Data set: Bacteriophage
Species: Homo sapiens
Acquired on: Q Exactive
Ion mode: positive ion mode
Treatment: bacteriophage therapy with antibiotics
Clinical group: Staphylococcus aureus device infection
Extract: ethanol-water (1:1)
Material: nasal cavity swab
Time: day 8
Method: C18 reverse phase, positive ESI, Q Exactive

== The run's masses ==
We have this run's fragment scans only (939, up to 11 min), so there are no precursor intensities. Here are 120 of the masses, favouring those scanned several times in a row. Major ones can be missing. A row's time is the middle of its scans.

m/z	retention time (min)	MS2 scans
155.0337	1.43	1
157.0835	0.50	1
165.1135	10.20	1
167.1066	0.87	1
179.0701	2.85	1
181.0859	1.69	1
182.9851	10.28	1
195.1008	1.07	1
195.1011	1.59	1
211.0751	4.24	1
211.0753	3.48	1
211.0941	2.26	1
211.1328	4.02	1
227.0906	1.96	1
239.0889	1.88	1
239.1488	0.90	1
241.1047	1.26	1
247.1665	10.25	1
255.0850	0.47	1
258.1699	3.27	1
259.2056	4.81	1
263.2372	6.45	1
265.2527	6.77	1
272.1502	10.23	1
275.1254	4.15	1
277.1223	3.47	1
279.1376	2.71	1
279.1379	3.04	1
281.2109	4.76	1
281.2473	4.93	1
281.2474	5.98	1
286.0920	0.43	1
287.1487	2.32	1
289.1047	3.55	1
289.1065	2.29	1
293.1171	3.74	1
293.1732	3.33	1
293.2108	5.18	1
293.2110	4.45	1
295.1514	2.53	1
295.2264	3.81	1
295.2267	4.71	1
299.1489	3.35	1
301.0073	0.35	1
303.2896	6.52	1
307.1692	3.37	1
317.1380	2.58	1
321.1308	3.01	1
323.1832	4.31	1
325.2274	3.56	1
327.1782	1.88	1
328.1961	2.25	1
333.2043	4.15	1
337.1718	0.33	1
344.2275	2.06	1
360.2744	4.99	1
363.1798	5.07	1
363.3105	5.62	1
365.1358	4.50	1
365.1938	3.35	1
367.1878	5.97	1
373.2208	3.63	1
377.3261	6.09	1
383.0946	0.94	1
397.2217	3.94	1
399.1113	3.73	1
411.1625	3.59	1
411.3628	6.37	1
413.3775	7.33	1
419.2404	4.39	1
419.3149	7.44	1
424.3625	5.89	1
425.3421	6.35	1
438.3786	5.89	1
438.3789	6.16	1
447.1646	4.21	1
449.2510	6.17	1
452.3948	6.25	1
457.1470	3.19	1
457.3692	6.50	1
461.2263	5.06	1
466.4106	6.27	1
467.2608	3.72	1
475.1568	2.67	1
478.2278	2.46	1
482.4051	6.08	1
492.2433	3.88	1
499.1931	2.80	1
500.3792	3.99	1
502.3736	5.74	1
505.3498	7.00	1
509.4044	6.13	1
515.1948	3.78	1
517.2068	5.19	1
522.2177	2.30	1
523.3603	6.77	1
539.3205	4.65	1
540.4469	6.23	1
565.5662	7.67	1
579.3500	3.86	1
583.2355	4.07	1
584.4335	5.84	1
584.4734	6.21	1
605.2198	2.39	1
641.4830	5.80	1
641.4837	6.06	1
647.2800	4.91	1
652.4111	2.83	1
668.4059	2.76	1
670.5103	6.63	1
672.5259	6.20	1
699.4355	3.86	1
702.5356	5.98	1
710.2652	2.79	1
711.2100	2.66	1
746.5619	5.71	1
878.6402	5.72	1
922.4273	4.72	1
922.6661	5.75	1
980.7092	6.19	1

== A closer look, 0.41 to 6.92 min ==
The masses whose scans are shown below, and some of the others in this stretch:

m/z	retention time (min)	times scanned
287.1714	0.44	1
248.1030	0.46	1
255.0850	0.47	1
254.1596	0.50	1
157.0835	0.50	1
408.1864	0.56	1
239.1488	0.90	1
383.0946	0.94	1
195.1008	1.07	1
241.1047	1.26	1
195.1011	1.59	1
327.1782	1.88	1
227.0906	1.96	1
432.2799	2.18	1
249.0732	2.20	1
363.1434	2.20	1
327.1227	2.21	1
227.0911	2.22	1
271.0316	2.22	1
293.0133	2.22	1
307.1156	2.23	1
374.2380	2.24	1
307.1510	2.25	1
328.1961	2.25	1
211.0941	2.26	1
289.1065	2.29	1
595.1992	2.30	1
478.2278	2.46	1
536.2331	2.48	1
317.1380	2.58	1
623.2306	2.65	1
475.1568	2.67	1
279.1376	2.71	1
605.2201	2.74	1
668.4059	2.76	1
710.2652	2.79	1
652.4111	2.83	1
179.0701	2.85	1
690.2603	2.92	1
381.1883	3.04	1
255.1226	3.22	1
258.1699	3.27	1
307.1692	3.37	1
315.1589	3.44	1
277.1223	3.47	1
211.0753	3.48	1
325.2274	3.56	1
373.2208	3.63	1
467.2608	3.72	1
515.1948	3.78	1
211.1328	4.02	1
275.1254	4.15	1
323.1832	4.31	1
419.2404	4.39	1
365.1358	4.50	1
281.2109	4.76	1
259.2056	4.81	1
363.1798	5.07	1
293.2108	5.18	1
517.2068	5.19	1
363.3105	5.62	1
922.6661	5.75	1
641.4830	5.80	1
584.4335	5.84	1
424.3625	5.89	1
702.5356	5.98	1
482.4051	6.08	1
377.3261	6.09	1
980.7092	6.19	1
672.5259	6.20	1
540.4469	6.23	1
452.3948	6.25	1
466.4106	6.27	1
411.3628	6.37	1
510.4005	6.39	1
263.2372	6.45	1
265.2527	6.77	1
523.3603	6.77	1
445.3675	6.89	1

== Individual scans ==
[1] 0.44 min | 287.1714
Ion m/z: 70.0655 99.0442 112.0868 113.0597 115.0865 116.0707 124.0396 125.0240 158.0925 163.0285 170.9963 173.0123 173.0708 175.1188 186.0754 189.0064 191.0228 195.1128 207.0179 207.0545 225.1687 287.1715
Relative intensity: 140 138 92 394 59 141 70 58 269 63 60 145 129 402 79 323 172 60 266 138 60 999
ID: C12H23N4O4+; most likely C12H22N4O4 as [M+H]+. No structure assigned. Confidence 0.93.
Annotated peaks:
- m/z 70.0655 C4H8N+
- m/z 99.0442 C5H7O2+
- m/z 112.0868 C5H10N3+
- m/z 113.0597 C6H9O2+
- m/z 115.0865 C5H11N2O+
- m/z 116.0707 C5H10NO2+
- m/z 124.0396 C6H6NO2+
- m/z 125.0240 C6H5O3+
- m/z 158.0925 C6H12N3O2+
- m/z 173.0708 C10H9N2O+
- m/z 175.1188 C6H15N4O2+
- m/z 186.0754 C8H12NO4+
- m/z 195.1128 C10H15N2O2+ (loss of C2H8N2O2)
- m/z 287.1715 precursor
Structure candidates for C12H22N4O4 [M+H]+, most likely first:
- 0.12 CC(=O)CCCC(=O)NC(CCCNC(=N)N)C(=O)O (in silico)
- 0.88 other

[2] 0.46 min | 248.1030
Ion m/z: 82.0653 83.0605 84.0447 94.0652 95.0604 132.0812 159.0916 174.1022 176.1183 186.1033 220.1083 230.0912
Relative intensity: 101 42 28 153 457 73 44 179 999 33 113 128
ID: Composition C12H14N3O3+; not identified further. Confidence 0.98.
Annotated peaks:
- m/z 82.0653 C5H8N+
- m/z 83.0605 C4H7N2+
- m/z 94.0652 C6H8N+
- m/z 95.0604 C5H7N2+
- m/z 132.0812 C9H10N+
- m/z 159.0916 C10H11N2+ (loss of C2H3NO3)
- m/z 174.1022 C10H12N3+ (loss of C2H2O3)
- m/z 176.1183 C10H14N3+ (loss of C2O3)
- m/z 220.1083 C11H14N3O2+ (loss of CO)

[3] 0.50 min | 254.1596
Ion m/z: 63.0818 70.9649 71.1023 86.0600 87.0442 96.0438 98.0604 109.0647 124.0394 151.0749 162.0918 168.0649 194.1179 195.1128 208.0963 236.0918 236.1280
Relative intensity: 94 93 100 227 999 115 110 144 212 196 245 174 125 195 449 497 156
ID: Composition C10H24NO6+; not identified further. This ion alone may not settle the call. Confidence 0.96.
Annotated peaks:
- m/z 86.0600 C4H8NO+
- m/z 87.0442 C4H7O2+
- m/z 96.0438 C5H6NO+
- m/z 98.0604 C5H8NO+
- m/z 109.0647 C7H9O+
- m/z 124.0394 C6H6NO2+
- m/z 151.0749 C9H11O2+

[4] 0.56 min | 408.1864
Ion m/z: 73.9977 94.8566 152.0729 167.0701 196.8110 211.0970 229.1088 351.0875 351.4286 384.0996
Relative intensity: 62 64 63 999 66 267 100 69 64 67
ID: C17H30NO10+; most likely C17H26O10 as [M+NH4]+. No structure assigned. Confidence 0.95.
Annotated peaks:
- m/z 167.0701 C9H11O3+
- m/z 211.0970 C11H15O4+
- m/z 229.1088 C14H15NO2+•
Structure candidates for C17H26O10 [M+NH4]+, most likely first:
- 0.52 COc1cc(CC(O)CO)cc(OC)c1OC1OC(CO)C(O)C(O)C1O
- 0.10 Todatriol glucoside, COc1cc(CC(O)COC2OC(CO)C(O)C(O)C2O)cc(O)c1OC
- 0.06 COc1cc(CC(O)COC2OC(CO)C(O)C(O)C2O)cc(OC)c1O
- 0.32 other

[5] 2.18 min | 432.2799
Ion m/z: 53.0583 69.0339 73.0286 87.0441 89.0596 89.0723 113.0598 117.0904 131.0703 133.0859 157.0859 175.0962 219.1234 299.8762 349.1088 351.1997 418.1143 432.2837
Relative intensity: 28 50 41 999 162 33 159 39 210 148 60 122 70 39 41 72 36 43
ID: Likely Nonaethylene glycol, OCCOCCOCCOCCOCCOCCOCCOCCOCCO (C18H38O10, [M+NH4]+). Confidence 0.78.
Annotated peaks:
- m/z 69.0339 C4H5O+
- m/z 73.0286 C3H5O2+
- m/z 87.0441 C4H7O2+
- m/z 89.0596 C4H9O2+ (piece *CCOCCO)
- m/z 113.0598 C6H9O2+
- m/z 131.0703 C6H11O3+
- m/z 133.0859 C6H13O3+ (piece *CCOCCOCCO)
- m/z 157.0859 C8H13O3+
- m/z 175.0962 C8H15O4+
- m/z 219.1234 C10H19O5+
- m/z 432.2837 precursor
Structure candidates for C18H38O10 [M+NH4]+, most likely first:
- 0.78 Nonaethylene glycol, OCCOCCOCCOCCOCCOCCOCCOCCOCCO
- 0.22 other

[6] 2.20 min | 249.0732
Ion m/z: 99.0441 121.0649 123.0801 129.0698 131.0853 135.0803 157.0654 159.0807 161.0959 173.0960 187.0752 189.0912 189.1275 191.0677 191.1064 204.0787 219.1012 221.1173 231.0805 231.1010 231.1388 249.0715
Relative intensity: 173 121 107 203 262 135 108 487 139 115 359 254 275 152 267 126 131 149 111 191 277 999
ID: Composition C11H14NaO5+; not identified further. This ion alone may not settle the call.

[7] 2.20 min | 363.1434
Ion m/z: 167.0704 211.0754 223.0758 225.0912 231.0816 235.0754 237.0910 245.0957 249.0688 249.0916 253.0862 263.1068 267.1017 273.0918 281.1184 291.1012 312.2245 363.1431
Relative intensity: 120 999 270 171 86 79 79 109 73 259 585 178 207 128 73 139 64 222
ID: Composition C19H23O7+; not identified further. Confidence 0.98.
Annotated peaks:
- m/z 167.0704 C9H11O3+
- m/z 211.0754 C14H11O2+
- m/z 225.0912 C15H13O2+
- m/z 235.0754 C16H11O2+
- m/z 237.0910 C16H13O2+
- m/z 245.0957 C18H13O+
- m/z 249.0916 C17H13O2+
- m/z 253.0862 C16H13O3+
- m/z 263.1068 C18H15O2+
- m/z 267.1017 C17H15O3+
- m/z 273.0918 C19H13O2+
- m/z 291.1012 C19H15O3+
- m/z 363.1431 precursor

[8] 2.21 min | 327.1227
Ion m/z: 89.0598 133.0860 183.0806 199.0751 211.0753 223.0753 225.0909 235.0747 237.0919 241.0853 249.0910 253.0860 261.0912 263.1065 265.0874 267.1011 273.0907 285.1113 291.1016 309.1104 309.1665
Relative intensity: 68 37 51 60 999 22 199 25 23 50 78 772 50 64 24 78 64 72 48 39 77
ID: Composition C19H19O5+; not identified further. Confidence 1.00.
Annotated peaks:
- m/z 183.0806 C13H11O+
- m/z 199.0751 C13H11O2+
- m/z 211.0753 C14H11O2+
- m/z 225.0909 C15H13O2+
- m/z 241.0853 C15H13O3+ (loss of C4H6O2)
- m/z 249.0910 C17H13O2+ (loss of C2H6O3)
- m/z 253.0860 C16H13O3+ (loss of C3H6O2)
- m/z 261.0912 C18H13O2+
- m/z 263.1065 C18H15O2+ (loss of CH2O2 + H2O)
- m/z 267.1011 C17H15O3+ (loss of C2H4O2)
- m/z 273.0907 C19H13O2+ (loss of 3 H2O)
- m/z 285.1113 C17H17O4+ (loss of C2H2O)
- m/z 291.1016 C19H15O3+ (loss of 2 H2O)

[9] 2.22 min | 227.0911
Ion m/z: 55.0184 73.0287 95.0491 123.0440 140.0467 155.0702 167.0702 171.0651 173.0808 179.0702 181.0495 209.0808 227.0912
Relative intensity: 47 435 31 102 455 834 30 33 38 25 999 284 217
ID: Likely COc1cc(C(=O)CCO)cc(OC)c1O (C11H14O5, [M+H]+). Confidence 0.73.
Annotated peaks:
- m/z 55.0184 C3H3O+
- m/z 73.0287 C3H5O2+
- m/z 123.0440 C7H7O2+
- m/z 140.0467 C7H8O3+•
- m/z 155.0702 C8H11O3+ (piece *c1cc(OC)c(O)c(OC)c1)
- m/z 181.0495 C9H9O4+ (loss of C2H6O)
- m/z 209.0808 C11H13O4+ (loss of H2O)
- m/z 227.0912 precursor
Structure candidates for C11H14O5 [M+H]+, most likely first:
- 0.73 COc1cc(C(=O)CCO)cc(OC)c1O
- 0.27 other

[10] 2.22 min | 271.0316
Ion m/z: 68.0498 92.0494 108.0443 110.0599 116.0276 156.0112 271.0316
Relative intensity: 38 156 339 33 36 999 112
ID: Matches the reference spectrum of sulfamethizole. Formula C9H10N4O2S2, ion [M+H]+, structure Cc1nnc(NS(=O)(=O)c2ccc(N)cc2)s1.
Annotated peaks:
- m/z 92.0494 C6H6N+ (piece *c1ccc(N)cc1)
- m/z 108.0443 C6H6NO+
- m/z 110.0599 C6H8NO+
- m/z 116.0276 C3H6N3S+
- m/z 156.0112 C6H6NO2S+ (piece *S(=O)(=O)c1ccc(N)cc1)
- m/z 271.0316 precursor

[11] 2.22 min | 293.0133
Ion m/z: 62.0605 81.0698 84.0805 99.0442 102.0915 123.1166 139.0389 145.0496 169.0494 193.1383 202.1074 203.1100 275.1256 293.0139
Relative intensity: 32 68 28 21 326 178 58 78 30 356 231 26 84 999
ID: Comes out with scan 10, and together they fit one molecule, C9H10N4O2S2, as [M+H]+ there and [M+Na]+ here. So this ion is probably C9H10N4NaO2S2+.

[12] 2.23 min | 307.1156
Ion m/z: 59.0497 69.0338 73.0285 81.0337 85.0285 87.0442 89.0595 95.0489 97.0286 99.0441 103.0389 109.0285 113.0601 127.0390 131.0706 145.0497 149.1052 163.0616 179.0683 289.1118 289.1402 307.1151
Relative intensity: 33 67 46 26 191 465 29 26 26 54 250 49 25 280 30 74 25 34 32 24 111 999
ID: Tentative composition C14H20NaO6+. This scan alone may not settle the call. Confidence 0.72.
Annotated peaks:
- m/z 59.0497 C3H7O+
- m/z 69.0338 C4H5O+
- m/z 73.0285 C3H5O2+
- m/z 81.0337 C5H5O+
- m/z 85.0285 C4H5O2+
- m/z 87.0442 C4H7O2+
- m/z 89.0595 C4H9O2+
- m/z 95.0489 C6H7O+
- m/z 97.0286 C5H5O2+
- m/z 99.0441 C5H7O2+
- m/z 103.0389 C4H7O3+
- m/z 109.0285 C6H5O2+
- m/z 113.0601 C6H9O2+
- m/z 127.0390 C6H7O3+
- m/z 131.0706 C6H11O3+
- m/z 145.0497 C6H9O4+
- m/z 179.0683 C8H12NaO3+
- m/z 307.1151 precursor
Structure candidates for C14H20O6 [M+Na]+, most likely first:
- 0.11 C=C(C)C(=O)OCCOC(=O)C1CCCCC1C(=O)O
- 0.89 other

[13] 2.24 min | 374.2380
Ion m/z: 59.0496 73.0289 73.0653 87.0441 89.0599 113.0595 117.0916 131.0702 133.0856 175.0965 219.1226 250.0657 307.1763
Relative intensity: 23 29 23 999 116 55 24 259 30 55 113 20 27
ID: Tentative composition C15H36NO9+. Confidence 0.66.
Annotated peaks:
- m/z 87.0441 C4H7O2+
- m/z 89.0599 C4H9O2+
- m/z 113.0595 C6H9O2+
- m/z 131.0702 C6H11O3+
- m/z 175.0965 C8H15O4+
Structure candidates for C15H32O9 [M+NH4]+, most likely first:
- 0.41 COC(O)COCCOCCOCCOCCOCCOCCO
- 0.59 other

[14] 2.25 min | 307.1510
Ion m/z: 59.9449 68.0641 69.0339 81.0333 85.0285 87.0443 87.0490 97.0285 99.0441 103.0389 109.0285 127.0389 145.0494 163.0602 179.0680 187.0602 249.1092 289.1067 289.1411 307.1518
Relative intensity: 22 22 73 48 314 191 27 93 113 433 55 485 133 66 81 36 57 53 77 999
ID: Tentative composition C15H24NaO5+. The call may need more than this one scan. Confidence 0.62.
Annotated peaks:
- m/z 69.0339 C4H5O+
- m/z 81.0333 C5H5O+
- m/z 85.0285 C4H5O2+
- m/z 87.0443 C4H7O2+
- m/z 97.0285 C5H5O2+
- m/z 99.0441 C5H7O2+
- m/z 103.0389 C4H7O3+
- m/z 109.0285 C6H5O2+
- m/z 127.0389 C6H7O3+
- m/z 145.0494 C6H9O4+
- m/z 163.0602 C6H11O5+
- m/z 179.0680 C8H12NaO3+
- m/z 187.0602 C8H11O5+
- m/z 249.1092 C12H18NaO4+ (loss of C3H6O)
- m/z 289.1411 C15H22NaO4+ (loss of H2O)
- m/z 307.1518 precursor

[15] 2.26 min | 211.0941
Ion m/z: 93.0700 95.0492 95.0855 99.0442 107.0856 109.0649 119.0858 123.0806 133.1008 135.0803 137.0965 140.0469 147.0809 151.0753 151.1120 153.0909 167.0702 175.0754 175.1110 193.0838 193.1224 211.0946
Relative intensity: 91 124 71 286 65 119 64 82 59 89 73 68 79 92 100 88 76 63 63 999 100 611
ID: Tentative composition C9H16NaO4+. May be an in-source fragment. Confidence 0.90.
Annotated peaks:
- m/z 93.0700 C7H9+
- m/z 95.0492 C6H7O+
- m/z 95.0855 C7H11+
- m/z 99.0442 C5H7O2+
- m/z 107.0856 C8H11+
- m/z 109.0649 C7H9O+
- m/z 119.0858 C9H11+
- m/z 123.0806 C8H11O+
- m/z 135.0803 C9H11O+
- m/z 137.0965 C9H13O+
- m/z 151.0753 C9H11O2+
- m/z 153.0909 C9H13O2+
- m/z 193.0838 C9H14NaO3+ (loss of H2O)
- m/z 211.0946 precursor

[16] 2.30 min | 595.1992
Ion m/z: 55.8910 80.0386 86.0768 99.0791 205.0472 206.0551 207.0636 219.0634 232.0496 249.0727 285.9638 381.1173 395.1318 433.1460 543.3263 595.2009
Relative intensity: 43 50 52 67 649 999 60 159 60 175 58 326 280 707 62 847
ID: C26H36NaO14+; most likely C26H36O14 as [M+Na]+. No structure assigned. Confidence 0.99.
Annotated peaks:
- m/z 205.0472 C9H10NaO4+
- m/z 206.0551 C9H11NaO4+•
- m/z 207.0636 C9H12NaO4+
- m/z 219.0634 C10H12NaO4+
- m/z 249.0727 C11H14NaO5+
- m/z 381.1173 C18H21O9+
- m/z 395.1318 C17H24NaO9+
- m/z 433.1460 C20H26NaO9+
- m/z 595.2009 precursor
Structure candidates for C26H36O14 [M+Na]+, most likely first:
- 0.20 COc1cc(CO)cc(OC)c1OC(CO)C(O)c1cc(OC)c(OC2OC(CO)C(O)C(O)C2O)c(OC)c1 (in silico)
- 0.80 other

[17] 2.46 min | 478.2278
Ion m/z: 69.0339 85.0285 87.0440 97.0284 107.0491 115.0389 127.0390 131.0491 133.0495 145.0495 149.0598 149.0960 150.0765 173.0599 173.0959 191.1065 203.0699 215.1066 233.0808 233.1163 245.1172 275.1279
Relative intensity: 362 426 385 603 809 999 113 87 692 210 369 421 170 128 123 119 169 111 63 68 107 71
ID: Level 2: C21H32O11 | [M+NH4]+ | C1(O)C(OC(C)CCc2ccc(O)cc2)OC(COC2OCC(O)(CO)C2O)C(O)C1O Isomers are not excluded.
Annotated peaks:
- m/z 69.0339 C4H5O+
- m/z 85.0285 C4H5O2+
- m/z 87.0440 C4H7O2+
- m/z 97.0284 C5H5O2+
- m/z 107.0491 C7H7O+
- m/z 115.0389 C5H7O3+
- m/z 127.0390 C6H7O3+
- m/z 131.0491 C9H7O+
- m/z 133.0495 C5H9O4+
- m/z 145.0495 C6H9O4+
- m/z 149.0598 C9H9O2+
- m/z 149.0960 C10H13O+
- m/z 150.0765 C5H12NO4+
- m/z 173.0599 C11H9O2+
- m/z 173.0959 C12H13O+
- m/z 191.1065 C12H15O2+
- m/z 203.0699 C12H11O3+
- m/z 215.1066 C14H15O2+
- m/z 233.0808 C13H13O4+
- m/z 233.1163 C14H17O3+
- m/z 245.1172 C15H17O3+

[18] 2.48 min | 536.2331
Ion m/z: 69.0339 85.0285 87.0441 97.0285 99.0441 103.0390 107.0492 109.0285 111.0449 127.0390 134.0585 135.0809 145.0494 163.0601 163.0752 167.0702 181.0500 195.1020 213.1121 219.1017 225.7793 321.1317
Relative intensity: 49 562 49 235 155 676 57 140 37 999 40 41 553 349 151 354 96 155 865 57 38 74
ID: C23H38NO13+; most likely C23H34O13 as [M+NH4]+. No structure assigned. Confidence 0.92.
Annotated peaks:
- m/z 69.0339 C4H5O+
- m/z 85.0285 C4H5O2+
- m/z 87.0441 C4H7O2+
- m/z 97.0285 C5H5O2+
- m/z 99.0441 C5H7O2+
- m/z 103.0390 C4H7O3+
- m/z 107.0492 C7H7O+
- m/z 109.0285 C6H5O2+
- m/z 127.0390 C6H7O3+
- m/z 135.0809 C9H11O+
- m/z 145.0494 C6H9O4+
- m/z 163.0601 C6H11O5+
- m/z 163.0752 C10H11O2+
- m/z 167.0702 C9H11O3+
- m/z 181.0500 C9H9O4+
- m/z 195.1020 C11H15O3+
- m/z 213.1121 C11H17O4+
- m/z 219.1017 C13H15O3+

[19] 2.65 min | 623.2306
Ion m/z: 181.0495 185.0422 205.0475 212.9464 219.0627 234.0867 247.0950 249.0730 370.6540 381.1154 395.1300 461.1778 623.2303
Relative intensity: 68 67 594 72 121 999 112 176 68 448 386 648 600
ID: C28H40NaO14+; most likely C28H40O14 as [M+Na]+. No structure assigned. Confidence 0.96.
Annotated peaks:
- m/z 181.0495 C9H9O4+
- m/z 185.0422 C6H10NaO5+
- m/z 205.0475 C9H10NaO4+
- m/z 219.0627 C10H12NaO4+
- m/z 234.0867 C11H15NaO4+•
- m/z 247.0950 C12H16NaO4+
- m/z 249.0730 C11H14NaO5+
- m/z 381.1154 C16H22NaO9+
- m/z 461.1778 C22H30NaO9+
- m/z 623.2303 precursor
Structure candidates for C28H40O14 [M+Na]+, most likely first:
- 0.16 COc1cc(CCCO)cc(OC)c1OC(CO)C(O)c1cc(OC)c(OC2OC(CO)C(O)C(O)C2O)c(OC)c1 (in silico)
- 0.84 other

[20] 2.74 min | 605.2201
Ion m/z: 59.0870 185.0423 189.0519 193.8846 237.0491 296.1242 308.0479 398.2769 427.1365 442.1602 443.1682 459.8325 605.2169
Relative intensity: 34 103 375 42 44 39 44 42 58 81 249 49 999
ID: Level 4: C23H36ClF3N4O9 | [M+H]+.
Annotated peaks:
- m/z 185.0423 C6H8F3O3+
- m/z 605.2169 precursor

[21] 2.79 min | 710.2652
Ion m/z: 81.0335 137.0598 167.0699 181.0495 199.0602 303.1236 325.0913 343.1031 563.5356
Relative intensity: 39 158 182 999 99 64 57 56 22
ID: C33H44NO16+; most likely C33H40O16 as [M+NH4]+. No structure assigned. Confidence 0.99. Class: Tannins.
Annotated peaks:
- m/z 137.0598 C8H9O2+
- m/z 167.0699 C9H11O3+
- m/z 181.0495 C9H9O4+
- m/z 199.0602 C9H11O5+
- m/z 303.1236 C17H19O5+
- m/z 325.0913 C15H17O8+
- m/z 343.1031 C15H19O9+

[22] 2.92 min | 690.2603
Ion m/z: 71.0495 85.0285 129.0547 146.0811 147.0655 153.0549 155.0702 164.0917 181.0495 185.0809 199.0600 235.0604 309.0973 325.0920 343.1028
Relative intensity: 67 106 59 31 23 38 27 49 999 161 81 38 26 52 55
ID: C30H44NO17+; most likely C30H40O17 as [M+NH4]+. No structure assigned. Confidence 0.99.
Annotated peaks:
- m/z 71.0495 C4H7O+
- m/z 85.0285 C4H5O2+
- m/z 129.0547 C6H9O3+
- m/z 164.0917 C6H14NO4+
- m/z 181.0495 C9H9O4+
- m/z 185.0809 C9H13O4+
- m/z 199.0600 C9H11O5+
- m/z 325.0920 C15H17O8+
- m/z 343.1028 C15H19O9+
Structure candidates for C30H40O17 [M+NH4]+, most likely first:
- 0.07 COc1cc(OC)c(OC2OC(COC(=O)c3cc(OC)c(OC4OC(C)C(O)C(O)C4O)c(OC)c3)C(O)C(O)C2O)c(OC)c1 (in silico)
- 0.06 COc1cc(OC2OC(COC(=O)c3cc(OC)c(OC4OC(C)C(O)C(O)C4O)c(OC)c3)C(O)C(O)C2O)cc(OC)c1OC (in silico)
- 0.87 other

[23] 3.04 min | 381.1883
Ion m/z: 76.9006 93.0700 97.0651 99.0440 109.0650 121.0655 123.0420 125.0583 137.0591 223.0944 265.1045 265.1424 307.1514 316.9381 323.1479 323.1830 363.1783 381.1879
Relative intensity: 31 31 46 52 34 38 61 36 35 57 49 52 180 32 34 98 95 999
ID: C18H30NaO7+; most likely C18H30O7 as [M+Na]+. No structure assigned. Confidence 0.95.
Annotated peaks:
- m/z 93.0700 C7H9+
- m/z 97.0651 C6H9O+
- m/z 99.0440 C5H7O2+
- m/z 109.0650 C7H9O+
- m/z 121.0655 C8H9O+
- m/z 123.0420 C5H8NaO2+
- m/z 125.0583 C5H10NaO2+
- m/z 137.0591 C8H9O2+
- m/z 223.0944 C10H16NaO4+
- m/z 265.1045 C12H18NaO5+
- m/z 307.1514 C15H24NaO5+ (loss of C3H6O2)
- m/z 323.1830 C16H28NaO5+ (loss of C2H2O2)
- m/z 363.1783 C18H28NaO6+ (loss of H2O)
- m/z 381.1879 precursor

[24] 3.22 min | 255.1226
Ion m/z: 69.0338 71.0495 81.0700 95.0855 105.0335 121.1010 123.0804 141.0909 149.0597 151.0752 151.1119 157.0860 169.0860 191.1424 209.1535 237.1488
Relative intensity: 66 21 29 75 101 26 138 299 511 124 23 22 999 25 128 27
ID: C13H19O5+; most likely C13H18O5 as [M+H]+. No structure assigned. Confidence 0.86.
Annotated peaks:
- m/z 69.0338 C4H5O+
- m/z 95.0855 C7H11+
- m/z 105.0335 C7H5O+
- m/z 123.0804 C8H11O+
- m/z 141.0909 C8H13O2+
- m/z 149.0597 C9H9O2+
- m/z 151.0752 C9H11O2+
- m/z 169.0860 C9H13O3+ (loss of C4H6O2)

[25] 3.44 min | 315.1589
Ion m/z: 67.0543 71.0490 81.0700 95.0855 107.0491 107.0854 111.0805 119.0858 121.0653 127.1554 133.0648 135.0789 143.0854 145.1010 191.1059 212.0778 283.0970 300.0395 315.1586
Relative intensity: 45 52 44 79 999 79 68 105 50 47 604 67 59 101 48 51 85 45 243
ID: Composition C19H23O4+; not identified further. Confidence 1.00.
Annotated peaks:
- m/z 67.0543 C5H7+
- m/z 71.0490 C4H7O+
- m/z 81.0700 C6H9+
- m/z 95.0855 C7H11+
- m/z 107.0491 C7H7O+
- m/z 107.0854 C8H11+
- m/z 111.0805 C7H11O+
- m/z 119.0858 C9H11+
- m/z 121.0653 C8H9O+
- m/z 133.0648 C9H9O+
- m/z 143.0854 C11H11+
- m/z 145.1010 C11H13+
- m/z 191.1059 C12H15O2+
- m/z 315.1586 precursor

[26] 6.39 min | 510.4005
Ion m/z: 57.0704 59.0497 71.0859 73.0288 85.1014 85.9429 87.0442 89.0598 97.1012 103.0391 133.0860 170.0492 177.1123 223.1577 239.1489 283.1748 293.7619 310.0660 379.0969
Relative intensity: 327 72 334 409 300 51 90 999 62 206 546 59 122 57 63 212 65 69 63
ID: C26H56NO8+; most likely C26H52O8 as [M+NH4]+. No structure assigned. Confidence 0.95.
Annotated peaks:
- m/z 57.0704 C4H9+
- m/z 59.0497 C3H7O+
- m/z 71.0859 C5H11+
- m/z 73.0288 C3H5O2+
- m/z 85.1014 C6H13+
- m/z 87.0442 C4H7O2+
- m/z 89.0598 C4H9O2+
- m/z 97.1012 C7H13+
- m/z 103.0391 C4H7O3+
- m/z 133.0860 C6H13O3+
- m/z 177.1123 C8H17O4+
- m/z 239.1489 C10H23O6+
- m/z 283.1748 C12H27O7+
Structure candidates for C26H52O8 [M+NH4]+, most likely first:
- 0.05 CCCCCCCCCCCCCOCCOCCOCCOCCOCCOCCOC=O (in silico)
- 0.05 CCCCCCCCCCCCCC(=O)OCCOCCOCCOCCOCCOCCO
- 0.90 other

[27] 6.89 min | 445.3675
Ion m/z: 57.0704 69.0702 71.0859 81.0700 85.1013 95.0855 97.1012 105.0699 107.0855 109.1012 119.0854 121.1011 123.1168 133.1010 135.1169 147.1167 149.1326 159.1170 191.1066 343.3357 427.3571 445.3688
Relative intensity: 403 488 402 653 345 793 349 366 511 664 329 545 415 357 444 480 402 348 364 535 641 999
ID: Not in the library, but it fragments like Cholestan-3-One (CC(C)CCCC(C)C1CCC2C3CCC4CC(=O)CCC4(C)C3CCC12C) offset by +58.0055 = +C2H2O2. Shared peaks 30, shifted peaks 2. Likely C29H48O3, observed as [M+H]+. The formula is firmer than the structure.
Annotated peaks:
- m/z 57.0704 C4H9+
- m/z 69.0702 C5H9+
- m/z 71.0859 C5H11+
- m/z 81.0700 C6H9+
- m/z 85.1013 C6H13+
- m/z 95.0855 C7H11+
- m/z 97.1012 C7H13+
- m/z 105.0699 C8H9+
- m/z 107.0855 C8H11+
- m/z 109.1012 C8H13+
- m/z 119.0854 C9H11+
- m/z 121.1011 C9H13+
- m/z 123.1168 C9H15+
- m/z 133.1010 C10H13+
- m/z 135.1169 C10H15+
- m/z 147.1167 C11H15+
- m/z 149.1326 C11H17+
- m/z 159.1170 C12H15+
- m/z 191.1066 C12H15O2+
- m/z 445.3688 precursor

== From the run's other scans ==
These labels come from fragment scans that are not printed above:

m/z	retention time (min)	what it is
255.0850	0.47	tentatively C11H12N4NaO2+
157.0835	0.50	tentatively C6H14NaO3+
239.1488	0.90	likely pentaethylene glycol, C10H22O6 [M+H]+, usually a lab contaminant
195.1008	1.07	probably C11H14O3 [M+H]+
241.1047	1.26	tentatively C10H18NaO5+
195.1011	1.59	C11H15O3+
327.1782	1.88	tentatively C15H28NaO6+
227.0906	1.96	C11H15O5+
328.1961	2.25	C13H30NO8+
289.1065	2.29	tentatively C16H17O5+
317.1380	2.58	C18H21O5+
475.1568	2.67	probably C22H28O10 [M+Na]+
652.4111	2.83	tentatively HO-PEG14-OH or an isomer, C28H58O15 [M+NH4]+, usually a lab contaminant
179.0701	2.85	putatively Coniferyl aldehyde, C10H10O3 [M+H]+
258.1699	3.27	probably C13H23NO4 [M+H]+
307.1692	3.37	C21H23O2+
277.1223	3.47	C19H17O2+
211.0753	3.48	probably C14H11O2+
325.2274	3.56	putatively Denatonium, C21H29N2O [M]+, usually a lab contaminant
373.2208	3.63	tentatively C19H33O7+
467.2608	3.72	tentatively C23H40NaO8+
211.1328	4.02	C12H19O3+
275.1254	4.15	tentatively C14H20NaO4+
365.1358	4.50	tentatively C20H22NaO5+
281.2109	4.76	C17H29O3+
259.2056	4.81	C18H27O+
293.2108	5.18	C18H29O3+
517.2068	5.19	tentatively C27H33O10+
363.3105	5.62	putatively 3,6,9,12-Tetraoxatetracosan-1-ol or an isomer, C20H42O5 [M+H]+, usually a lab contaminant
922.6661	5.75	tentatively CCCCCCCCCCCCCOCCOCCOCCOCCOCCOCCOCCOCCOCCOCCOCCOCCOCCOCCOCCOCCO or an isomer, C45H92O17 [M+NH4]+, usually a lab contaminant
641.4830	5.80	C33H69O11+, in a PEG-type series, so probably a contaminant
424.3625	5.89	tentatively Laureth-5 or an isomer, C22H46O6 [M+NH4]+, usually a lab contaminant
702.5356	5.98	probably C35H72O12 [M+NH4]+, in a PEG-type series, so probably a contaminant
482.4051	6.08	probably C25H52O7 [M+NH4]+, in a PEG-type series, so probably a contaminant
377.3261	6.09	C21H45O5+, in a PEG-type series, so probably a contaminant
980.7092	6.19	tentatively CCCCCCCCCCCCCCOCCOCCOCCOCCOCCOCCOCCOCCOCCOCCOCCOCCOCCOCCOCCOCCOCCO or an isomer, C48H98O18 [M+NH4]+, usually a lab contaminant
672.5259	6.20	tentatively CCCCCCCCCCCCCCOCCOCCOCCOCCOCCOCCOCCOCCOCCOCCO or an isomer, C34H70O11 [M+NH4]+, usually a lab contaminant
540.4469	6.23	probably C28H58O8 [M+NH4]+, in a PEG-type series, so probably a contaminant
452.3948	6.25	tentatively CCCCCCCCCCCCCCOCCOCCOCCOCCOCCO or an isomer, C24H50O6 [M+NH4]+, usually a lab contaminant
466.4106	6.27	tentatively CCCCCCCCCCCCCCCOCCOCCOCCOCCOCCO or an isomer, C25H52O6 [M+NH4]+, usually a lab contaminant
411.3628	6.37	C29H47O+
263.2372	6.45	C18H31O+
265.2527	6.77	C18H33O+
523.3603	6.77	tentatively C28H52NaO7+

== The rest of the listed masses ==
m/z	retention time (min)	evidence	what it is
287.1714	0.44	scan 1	probably C12H22N4O4 [M+H]+
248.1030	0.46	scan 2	C12H14N3O3+
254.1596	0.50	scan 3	probably C10H24NO6+
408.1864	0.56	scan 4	probably C17H26O10 [M+NH4]+
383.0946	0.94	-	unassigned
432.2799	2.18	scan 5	likely Nonaethylene glycol, C18H38O10 [M+NH4]+, usually a lab contaminant
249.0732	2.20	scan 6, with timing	probably [M+Na]+ of the molecule that gives 227.0911 (likely COc1cc(C(=O)CCO)cc(OC)c1O)
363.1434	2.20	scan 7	C19H23O7+
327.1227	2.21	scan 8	C19H19O5+
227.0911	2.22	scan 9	likely COc1cc(C(=O)CCO)cc(OC)c1O, C11H14O5 [M+H]+
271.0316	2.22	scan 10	putatively sulfamethizole, C9H10N4O2S2 [M+H]+, often an added standard
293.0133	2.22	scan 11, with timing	probably [M+Na]+ of the molecule that gives 271.0316 (putatively sulfamethizole), often an added standard
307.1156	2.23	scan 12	tentatively C14H20NaO6+
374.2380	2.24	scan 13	tentatively C15H36NO9+
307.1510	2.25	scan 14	tentatively C15H24NaO5+
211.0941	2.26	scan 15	tentatively C9H16NaO4+
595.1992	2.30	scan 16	probably C26H36O14 [M+Na]+
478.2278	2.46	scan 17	putatively CC(CCc1ccc(O)cc1)OC1OC(COC2OCC(O)(CO)C2O)C(O)C(O)C1O or an isomer, C21H32O11 [M+NH4]+
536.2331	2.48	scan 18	probably C23H34O13 [M+NH4]+
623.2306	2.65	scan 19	probably C28H40O14 [M+Na]+
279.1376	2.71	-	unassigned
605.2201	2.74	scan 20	probably C23H36ClF3N4O9 [M+H]+
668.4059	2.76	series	probably an ethoxylated polymer, one of a series with steps of C2H4O
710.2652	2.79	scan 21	probably C33H40O16 [M+NH4]+
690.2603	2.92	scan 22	probably C30H40O17 [M+NH4]+
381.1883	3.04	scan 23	probably C18H30O7 [M+Na]+
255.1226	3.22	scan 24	probably C13H18O5 [M+H]+
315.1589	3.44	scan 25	C19H23O4+
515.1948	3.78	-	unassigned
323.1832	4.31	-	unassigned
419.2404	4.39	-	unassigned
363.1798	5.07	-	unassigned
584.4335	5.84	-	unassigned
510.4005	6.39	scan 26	probably C26H52O8 [M+NH4]+
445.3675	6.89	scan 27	probably C29H48O3 [M+H]+

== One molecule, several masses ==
- At 2.22 min, 2 masses probably come from one molecule, likely COc1cc(C(=O)CCO)cc(OC)c1O (C11H14O5): 227.0911 [M+H]+ and 249.0732 [M+Na]+.
- At 2.22 min, 2 masses probably come from one molecule, putatively sulfamethizole (C9H10N4O2S2), often an added standard: 271.0316 [M+H]+ and 293.0133 [M+Na]+.